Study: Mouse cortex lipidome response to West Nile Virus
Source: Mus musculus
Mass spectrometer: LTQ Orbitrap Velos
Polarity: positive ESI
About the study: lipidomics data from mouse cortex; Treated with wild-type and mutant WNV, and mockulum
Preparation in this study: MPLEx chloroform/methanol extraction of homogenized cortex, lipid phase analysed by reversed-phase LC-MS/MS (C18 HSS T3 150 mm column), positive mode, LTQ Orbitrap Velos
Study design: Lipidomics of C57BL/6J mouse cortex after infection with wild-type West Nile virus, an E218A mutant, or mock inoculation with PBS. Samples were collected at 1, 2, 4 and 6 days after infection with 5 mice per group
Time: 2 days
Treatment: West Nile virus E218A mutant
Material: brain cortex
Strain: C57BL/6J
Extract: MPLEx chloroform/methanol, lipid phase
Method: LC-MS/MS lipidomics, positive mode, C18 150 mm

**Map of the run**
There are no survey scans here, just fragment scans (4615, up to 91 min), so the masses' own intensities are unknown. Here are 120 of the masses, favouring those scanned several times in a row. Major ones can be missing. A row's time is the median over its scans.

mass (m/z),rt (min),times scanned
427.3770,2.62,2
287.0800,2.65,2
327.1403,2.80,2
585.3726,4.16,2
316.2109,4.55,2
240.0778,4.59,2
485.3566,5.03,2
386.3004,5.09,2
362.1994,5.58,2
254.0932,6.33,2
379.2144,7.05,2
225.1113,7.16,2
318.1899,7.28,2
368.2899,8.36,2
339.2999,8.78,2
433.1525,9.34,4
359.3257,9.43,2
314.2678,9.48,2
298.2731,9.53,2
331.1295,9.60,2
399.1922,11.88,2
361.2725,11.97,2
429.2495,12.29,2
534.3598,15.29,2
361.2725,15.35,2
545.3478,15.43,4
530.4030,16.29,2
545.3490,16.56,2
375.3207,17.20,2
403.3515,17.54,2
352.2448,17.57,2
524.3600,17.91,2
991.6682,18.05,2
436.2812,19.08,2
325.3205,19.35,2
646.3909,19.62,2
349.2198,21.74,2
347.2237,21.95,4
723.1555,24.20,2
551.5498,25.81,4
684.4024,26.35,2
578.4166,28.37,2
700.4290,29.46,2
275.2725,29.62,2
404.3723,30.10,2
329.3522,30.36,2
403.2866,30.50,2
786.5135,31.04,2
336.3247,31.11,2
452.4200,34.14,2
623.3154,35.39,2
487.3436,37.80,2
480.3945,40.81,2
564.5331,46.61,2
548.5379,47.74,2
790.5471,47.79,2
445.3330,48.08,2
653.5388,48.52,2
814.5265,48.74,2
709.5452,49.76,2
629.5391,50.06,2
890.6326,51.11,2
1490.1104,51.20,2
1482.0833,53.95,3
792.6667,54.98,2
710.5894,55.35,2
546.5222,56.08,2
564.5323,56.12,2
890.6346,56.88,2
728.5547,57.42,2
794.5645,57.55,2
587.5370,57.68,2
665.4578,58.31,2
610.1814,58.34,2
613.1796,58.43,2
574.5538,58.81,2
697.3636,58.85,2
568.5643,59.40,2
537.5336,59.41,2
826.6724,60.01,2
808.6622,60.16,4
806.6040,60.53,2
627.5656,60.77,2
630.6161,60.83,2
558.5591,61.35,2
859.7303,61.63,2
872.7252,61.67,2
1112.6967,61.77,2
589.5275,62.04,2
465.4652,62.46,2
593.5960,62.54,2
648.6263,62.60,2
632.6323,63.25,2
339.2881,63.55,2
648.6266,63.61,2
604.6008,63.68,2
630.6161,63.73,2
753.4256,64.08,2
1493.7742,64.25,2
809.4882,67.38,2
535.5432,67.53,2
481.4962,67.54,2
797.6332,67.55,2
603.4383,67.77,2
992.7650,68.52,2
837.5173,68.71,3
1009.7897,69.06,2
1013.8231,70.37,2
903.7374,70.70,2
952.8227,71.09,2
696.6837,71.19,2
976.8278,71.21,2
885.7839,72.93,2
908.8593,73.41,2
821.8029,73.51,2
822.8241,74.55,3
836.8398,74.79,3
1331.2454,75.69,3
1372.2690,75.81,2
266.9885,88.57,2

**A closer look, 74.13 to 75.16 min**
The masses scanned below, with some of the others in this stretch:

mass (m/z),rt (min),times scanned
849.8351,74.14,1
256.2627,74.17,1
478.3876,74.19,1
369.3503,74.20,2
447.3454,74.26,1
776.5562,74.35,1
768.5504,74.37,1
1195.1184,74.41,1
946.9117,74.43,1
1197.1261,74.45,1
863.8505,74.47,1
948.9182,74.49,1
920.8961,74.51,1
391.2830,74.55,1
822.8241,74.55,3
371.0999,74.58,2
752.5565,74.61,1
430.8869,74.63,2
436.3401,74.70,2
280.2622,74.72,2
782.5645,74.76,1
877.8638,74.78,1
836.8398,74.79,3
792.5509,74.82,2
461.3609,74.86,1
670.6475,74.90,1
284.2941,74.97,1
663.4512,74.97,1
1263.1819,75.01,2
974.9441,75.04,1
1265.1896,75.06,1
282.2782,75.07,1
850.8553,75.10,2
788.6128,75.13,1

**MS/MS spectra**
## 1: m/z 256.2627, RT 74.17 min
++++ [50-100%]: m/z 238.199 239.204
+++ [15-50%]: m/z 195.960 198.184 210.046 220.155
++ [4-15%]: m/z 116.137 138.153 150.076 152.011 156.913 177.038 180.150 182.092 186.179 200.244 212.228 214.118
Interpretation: Best ion formula, uncertain: C16H34NO+.

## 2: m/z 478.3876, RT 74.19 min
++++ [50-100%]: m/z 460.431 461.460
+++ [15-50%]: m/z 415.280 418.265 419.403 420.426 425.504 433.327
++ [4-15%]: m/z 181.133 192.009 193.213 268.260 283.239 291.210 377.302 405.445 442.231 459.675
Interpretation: Best ion formula, uncertain: C29H52NO4+. A better scan would help confirm this.

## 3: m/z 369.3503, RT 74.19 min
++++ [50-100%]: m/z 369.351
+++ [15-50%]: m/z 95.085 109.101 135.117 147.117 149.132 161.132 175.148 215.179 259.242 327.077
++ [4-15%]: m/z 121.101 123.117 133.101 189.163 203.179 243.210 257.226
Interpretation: Ion formula C27H45+; adduct and structure open. Class: Steroids and steroid derivatives.
Assigned peaks:
  m/z 95.085 C7H11+
  m/z 109.101 C8H13+
  m/z 121.101 C9H13+
  m/z 123.117 C9H15+
  m/z 133.101 C10H13+
  m/z 135.117 C10H15+
  m/z 147.117 C11H15+
  m/z 149.132 C11H17+
  m/z 161.132 C12H17+
  m/z 175.148 C13H19+
  m/z 189.163 C14H21+
  m/z 203.179 C15H23+
  m/z 215.179 C16H23+
  m/z 243.210 C18H27+
  m/z 257.226 C19H29+
  m/z 259.242 C19H31+
  m/z 369.351 C27H45+ precursor

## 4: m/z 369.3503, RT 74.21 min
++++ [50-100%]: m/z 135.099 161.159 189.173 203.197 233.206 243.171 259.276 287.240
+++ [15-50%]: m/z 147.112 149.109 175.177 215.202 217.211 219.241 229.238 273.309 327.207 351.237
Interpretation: Ion formula C27H45+; adduct and structure open. A better scan would help confirm this. Much of the strong signal is not assigned to this ion.

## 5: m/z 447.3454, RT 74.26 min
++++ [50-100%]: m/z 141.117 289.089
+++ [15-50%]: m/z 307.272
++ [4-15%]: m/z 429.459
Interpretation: Best ion formula, uncertain: C28H47O4+. A better scan would help confirm this. Much of the strong signal is not assigned to this ion.

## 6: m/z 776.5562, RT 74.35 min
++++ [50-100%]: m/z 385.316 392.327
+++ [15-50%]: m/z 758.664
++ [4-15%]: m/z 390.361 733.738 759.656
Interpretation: Best ion formula, uncertain: C45H79NO7P+. A better scan would help confirm this.
Assigned peaks:
  m/z 392.327 C21H47NO3P+

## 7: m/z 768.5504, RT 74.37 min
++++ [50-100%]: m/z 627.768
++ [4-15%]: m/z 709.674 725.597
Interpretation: Best ion formula, uncertain: C43H79NO8P+. A better scan would help confirm this. Much of the strong signal is not assigned to this ion.

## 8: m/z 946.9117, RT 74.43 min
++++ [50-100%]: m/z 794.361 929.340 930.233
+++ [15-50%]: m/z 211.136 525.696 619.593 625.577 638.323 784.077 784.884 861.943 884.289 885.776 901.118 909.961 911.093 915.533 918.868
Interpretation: Best ion formula, uncertain: C61H120NO5+. A better scan would help confirm this.

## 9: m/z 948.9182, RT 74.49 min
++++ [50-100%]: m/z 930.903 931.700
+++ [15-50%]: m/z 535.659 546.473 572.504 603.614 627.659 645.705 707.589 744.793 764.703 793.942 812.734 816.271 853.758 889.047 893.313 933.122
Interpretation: Best ion formula, uncertain: C61H120NO5+. The selected precursor is its M+2 isotope peak.

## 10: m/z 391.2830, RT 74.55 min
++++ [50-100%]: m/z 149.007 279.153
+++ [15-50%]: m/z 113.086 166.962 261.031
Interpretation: C24H39O4+; most likely C24H38O4 as [M+H]+. No structure assigned. Much of the strong signal is not assigned to this ion.

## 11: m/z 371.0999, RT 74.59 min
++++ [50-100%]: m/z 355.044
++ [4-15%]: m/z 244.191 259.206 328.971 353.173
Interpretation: Likely siloxane background ion. A better scan would help confirm this.

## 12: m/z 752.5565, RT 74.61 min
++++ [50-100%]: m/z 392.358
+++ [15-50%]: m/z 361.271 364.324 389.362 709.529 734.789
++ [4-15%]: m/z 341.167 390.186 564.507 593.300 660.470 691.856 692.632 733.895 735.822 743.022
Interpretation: Best ion formula, uncertain: C43H79NO7P+.

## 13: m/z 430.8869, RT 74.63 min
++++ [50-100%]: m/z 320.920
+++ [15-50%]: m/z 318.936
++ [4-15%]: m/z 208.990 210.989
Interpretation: Likely inorganic or metal-containing ion. A better scan would help confirm this.

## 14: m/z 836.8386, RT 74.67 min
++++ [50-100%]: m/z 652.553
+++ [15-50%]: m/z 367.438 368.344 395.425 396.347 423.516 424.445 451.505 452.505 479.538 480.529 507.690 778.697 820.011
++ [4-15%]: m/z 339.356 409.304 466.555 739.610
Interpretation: Best ion formula, uncertain: C54H110NO4+. A better scan would help confirm this. Much of the strong signal is not assigned to this ion.

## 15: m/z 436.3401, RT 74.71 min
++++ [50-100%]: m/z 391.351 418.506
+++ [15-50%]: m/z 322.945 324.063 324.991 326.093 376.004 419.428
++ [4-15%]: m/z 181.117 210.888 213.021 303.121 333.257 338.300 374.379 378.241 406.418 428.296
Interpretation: Best ion formula, uncertain: C26H46NO4+. Much of the strong signal is not assigned to this ion.

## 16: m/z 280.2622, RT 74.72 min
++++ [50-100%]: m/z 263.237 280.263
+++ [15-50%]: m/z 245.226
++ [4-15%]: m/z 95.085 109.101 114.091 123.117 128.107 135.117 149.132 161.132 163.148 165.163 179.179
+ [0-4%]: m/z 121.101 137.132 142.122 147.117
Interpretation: Ion formula C18H34NO+; adduct and structure open. Class: Fatty Acyls.
Assigned peaks:
  m/z 95.085 C7H11+
  m/z 109.101 C8H13+
  m/z 114.091 C6H12NO+
  m/z 121.101 C9H13+
  m/z 123.117 C9H15+
  m/z 128.107 C7H14NO+
  m/z 135.117 C10H15+
  m/z 137.132 C10H17+
  m/z 142.122 C8H16NO+
  m/z 147.117 C11H15+
  m/z 149.132 C11H17+
  m/z 163.148 C12H19+
  m/z 165.163 C12H21+
  m/z 179.179 C13H23+
  m/z 245.226 C18H29+
  m/z 263.237 C18H31O+
  m/z 280.263 C18H34NO+ precursor

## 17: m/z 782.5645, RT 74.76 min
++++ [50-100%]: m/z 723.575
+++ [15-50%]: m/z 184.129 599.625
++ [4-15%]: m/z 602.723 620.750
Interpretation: Best ion formula, uncertain: C42H82NNaO8P+.

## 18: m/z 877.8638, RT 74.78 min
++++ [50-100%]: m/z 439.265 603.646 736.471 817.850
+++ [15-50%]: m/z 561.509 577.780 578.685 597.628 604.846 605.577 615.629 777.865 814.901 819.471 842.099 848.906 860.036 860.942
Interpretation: Best ion formula, uncertain: C56H113N2O4+. This ion alone may not settle the call.

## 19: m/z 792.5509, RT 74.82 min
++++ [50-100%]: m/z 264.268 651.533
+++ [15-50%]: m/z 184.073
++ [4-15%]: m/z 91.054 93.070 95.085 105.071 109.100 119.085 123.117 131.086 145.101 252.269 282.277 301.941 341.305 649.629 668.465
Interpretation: Ion formula C45H79NO8P+; adduct and structure open. Class: Glycerophospholipids.
Assigned peaks:
  m/z 91.054 C7H7+
  m/z 93.070 C7H9+
  m/z 95.085 C7H11+
  m/z 109.100 C8H13+
  m/z 119.085 C9H11+
  m/z 123.117 C9H15+
  m/z 131.086 C10H11+
  m/z 145.101 C11H13+
  m/z 184.073 C5H15NO4P+
  m/z 252.269 C17H34N+
  m/z 264.268 C18H34N+
  m/z 341.305 C21H41O3+
  m/z 651.533 C43H71O4+
  m/z 668.465 C37H67NO7P+

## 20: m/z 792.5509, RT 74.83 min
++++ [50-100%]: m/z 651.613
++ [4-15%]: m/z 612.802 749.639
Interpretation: Ion formula C45H79NO8P+; adduct and structure open. A better scan would help confirm this. Much of the strong signal is not assigned to this ion.

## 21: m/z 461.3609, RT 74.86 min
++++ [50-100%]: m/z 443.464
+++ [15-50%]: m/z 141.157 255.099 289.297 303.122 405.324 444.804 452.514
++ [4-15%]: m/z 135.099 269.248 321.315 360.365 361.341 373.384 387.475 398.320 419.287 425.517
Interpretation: Best ion formula, uncertain: C29H49O4+. Much of the strong signal is not assigned to this ion.

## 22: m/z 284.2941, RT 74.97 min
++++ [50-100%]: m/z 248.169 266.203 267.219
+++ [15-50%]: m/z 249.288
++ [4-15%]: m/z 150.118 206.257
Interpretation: Best ion formula, uncertain: C18H38NO+.

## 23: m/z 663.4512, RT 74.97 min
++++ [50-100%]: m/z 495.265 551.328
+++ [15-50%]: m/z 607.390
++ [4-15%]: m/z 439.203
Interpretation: [M+H]+ of C42H63O4P, probably Tris(2,4-di-tert-butylphenyl)phosphate, CC(C)(C)c1ccc(OP(=O)(Oc2ccc(C(C)(C)C)cc2C(C)(C)C)Oc2ccc(C(C)(C)C)cc2C(C)(C)C)c(C(C)(C)C)c1. Class: Organic phosphoric acids and derivatives.
Assigned peaks:
  m/z 439.203 C26H32O4P+
  m/z 495.265 C30H40O4P+
  m/z 551.328 C34H48O4P+
  m/z 607.390 C38H56O4P+
Ranked candidates for C42H63O4P [M+H]+:
  Tris(2,4-di-tert-butylphenyl)phosphate, CC(C)(C)c1ccc(OP(=O)(Oc2ccc(C(C)(C)C)cc2C(C)(C)C)Oc2ccc(C(C)(C)C)cc2C(C)(C)C)c(C(C)(C)C)c1 0.80
  tris(3,5-ditert-butylphenyl) phosphate, CC(C)(C)c1cc(OP(=O)(Oc2cc(C(C)(C)C)cc(C(C)(C)C)c2)Oc2cc(C(C)(C)C)cc(C(C)(C)C)c2)cc(C(C)(C)C)c1 0.04
  other 0.16

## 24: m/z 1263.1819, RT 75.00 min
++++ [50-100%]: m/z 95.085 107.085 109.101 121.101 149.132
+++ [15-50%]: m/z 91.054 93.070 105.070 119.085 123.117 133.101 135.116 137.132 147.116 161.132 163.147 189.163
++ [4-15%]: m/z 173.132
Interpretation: Low-mass fragments fit 173.132 C13H17+, 163.147 C12H19+, 161.132 C12H17+, 149.132 C11H17+, 147.116 C11H15+, 137.132 C10H17+, 135.116 C10H15+, 133.101 C10H13+, 123.117 C9H15+, 121.101 C9H13+, 119.085 C9H11+, 109.101 C8H13+, 107.085 C8H11+, 105.070 C8H9+, 95.085 C7H11+, 93.070 C7H9+, 91.054 C7H7+. Possible markers: 91.054 (benzyl or tropylium). No formula scored well. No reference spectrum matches.

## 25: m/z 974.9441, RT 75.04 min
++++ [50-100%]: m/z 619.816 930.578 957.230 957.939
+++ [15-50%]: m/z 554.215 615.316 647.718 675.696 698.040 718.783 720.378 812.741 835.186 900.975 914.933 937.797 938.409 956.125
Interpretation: Best ion formula, uncertain: C63H124NO5+.

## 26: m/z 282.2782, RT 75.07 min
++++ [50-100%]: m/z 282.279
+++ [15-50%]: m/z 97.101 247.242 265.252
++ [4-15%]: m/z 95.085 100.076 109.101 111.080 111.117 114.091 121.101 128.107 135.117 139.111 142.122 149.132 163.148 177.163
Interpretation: A weak lead: FA 18:1 amide, C18H35NO, [M+H]+.
Assigned peaks:
  m/z 95.085 C7H11+
  m/z 97.101 C7H13+
  m/z 100.076 C5H10NO+
  m/z 109.101 C8H13+
  m/z 111.080 C7H11O+
  m/z 111.117 C8H15+
  m/z 114.091 C6H12NO+
  m/z 121.101 C9H13+
  m/z 128.107 C7H14NO+
  m/z 135.117 C10H15+
  m/z 139.111 C9H15O+
  m/z 142.122 C8H16NO+
  m/z 149.132 C11H17+
  m/z 247.242 C18H31+
  m/z 265.252 C18H33O+
  m/z 282.279 C18H36NO+ precursor

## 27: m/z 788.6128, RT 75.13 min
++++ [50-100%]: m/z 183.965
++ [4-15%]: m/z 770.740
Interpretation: Best ion formula, uncertain: C44H87NO8P+. A better scan would help confirm this.

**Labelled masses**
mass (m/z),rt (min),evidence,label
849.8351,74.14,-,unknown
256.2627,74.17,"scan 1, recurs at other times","tentatively C16H34NO+ (perhaps background, or a peak's tail)"
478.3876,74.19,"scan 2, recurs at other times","tentatively C29H52NO4+ (perhaps background, or a peak's tail)"
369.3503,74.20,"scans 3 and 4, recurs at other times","C27H45+ (perhaps background, or a peak's tail)"
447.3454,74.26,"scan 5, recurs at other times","tentatively C28H47O4+ (the spectrum may be mixed) (perhaps background, or a peak's tail)"
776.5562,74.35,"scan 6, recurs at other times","tentatively C45H79NO7P+ (perhaps background, or a peak's tail)"
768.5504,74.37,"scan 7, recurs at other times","tentatively C43H79NO8P+ (the spectrum may be mixed) (perhaps background, or a peak's tail)"
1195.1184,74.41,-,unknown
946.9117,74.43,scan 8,tentatively C61H120NO5+
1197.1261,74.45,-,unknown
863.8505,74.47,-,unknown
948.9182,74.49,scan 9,perhaps an isotope peak of C61H120NO5+
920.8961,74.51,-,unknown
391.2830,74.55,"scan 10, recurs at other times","probably C24H38O4 [M+H]+ (the spectrum may be mixed) (perhaps background, or a peak's tail)"
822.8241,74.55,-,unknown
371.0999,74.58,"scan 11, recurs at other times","probably a siloxane background ion (perhaps background, or a peak's tail)"
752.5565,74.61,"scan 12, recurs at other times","tentatively C43H79NO7P+ (perhaps background, or a peak's tail)"
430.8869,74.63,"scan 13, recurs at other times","probably an inorganic or metal-containing ion (perhaps background, or a peak's tail)"
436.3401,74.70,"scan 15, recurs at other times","tentatively C26H46NO4+ (the spectrum may be mixed) (perhaps background, or a peak's tail)"
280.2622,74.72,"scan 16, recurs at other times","C18H34NO+ (perhaps background, or a peak's tail)"
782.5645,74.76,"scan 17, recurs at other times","tentatively C42H82NNaO8P+ (perhaps background, or a peak's tail)"
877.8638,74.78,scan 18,tentatively C56H113N2O4+
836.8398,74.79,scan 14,tentatively C54H110NO4+ (the spectrum may be mixed)
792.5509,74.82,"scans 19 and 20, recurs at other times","C45H79NO8P+ (perhaps background, or a peak's tail)"
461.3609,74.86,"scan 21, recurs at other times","tentatively C29H49O4+ (the spectrum may be mixed) (perhaps background, or a peak's tail)"
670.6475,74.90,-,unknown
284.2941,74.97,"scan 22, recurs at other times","tentatively C18H38NO+ (perhaps background, or a peak's tail)"
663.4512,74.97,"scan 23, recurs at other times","likely Tris(2,4-di-tert-butylphenyl)phosphate, C42H63O4P [M+H]+, usually a lab contaminant (perhaps background, or a peak's tail)"
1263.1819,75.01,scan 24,unknown
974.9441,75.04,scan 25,tentatively C63H124NO5+
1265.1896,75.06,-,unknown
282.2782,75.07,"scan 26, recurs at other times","tentatively FA 18:1 amide, C18H35NO [M+H]+, usually a lab contaminant (perhaps background, or a peak's tail)"
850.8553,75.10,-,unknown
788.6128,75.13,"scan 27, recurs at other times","tentatively C44H87NO8P+ (perhaps background, or a peak's tail)"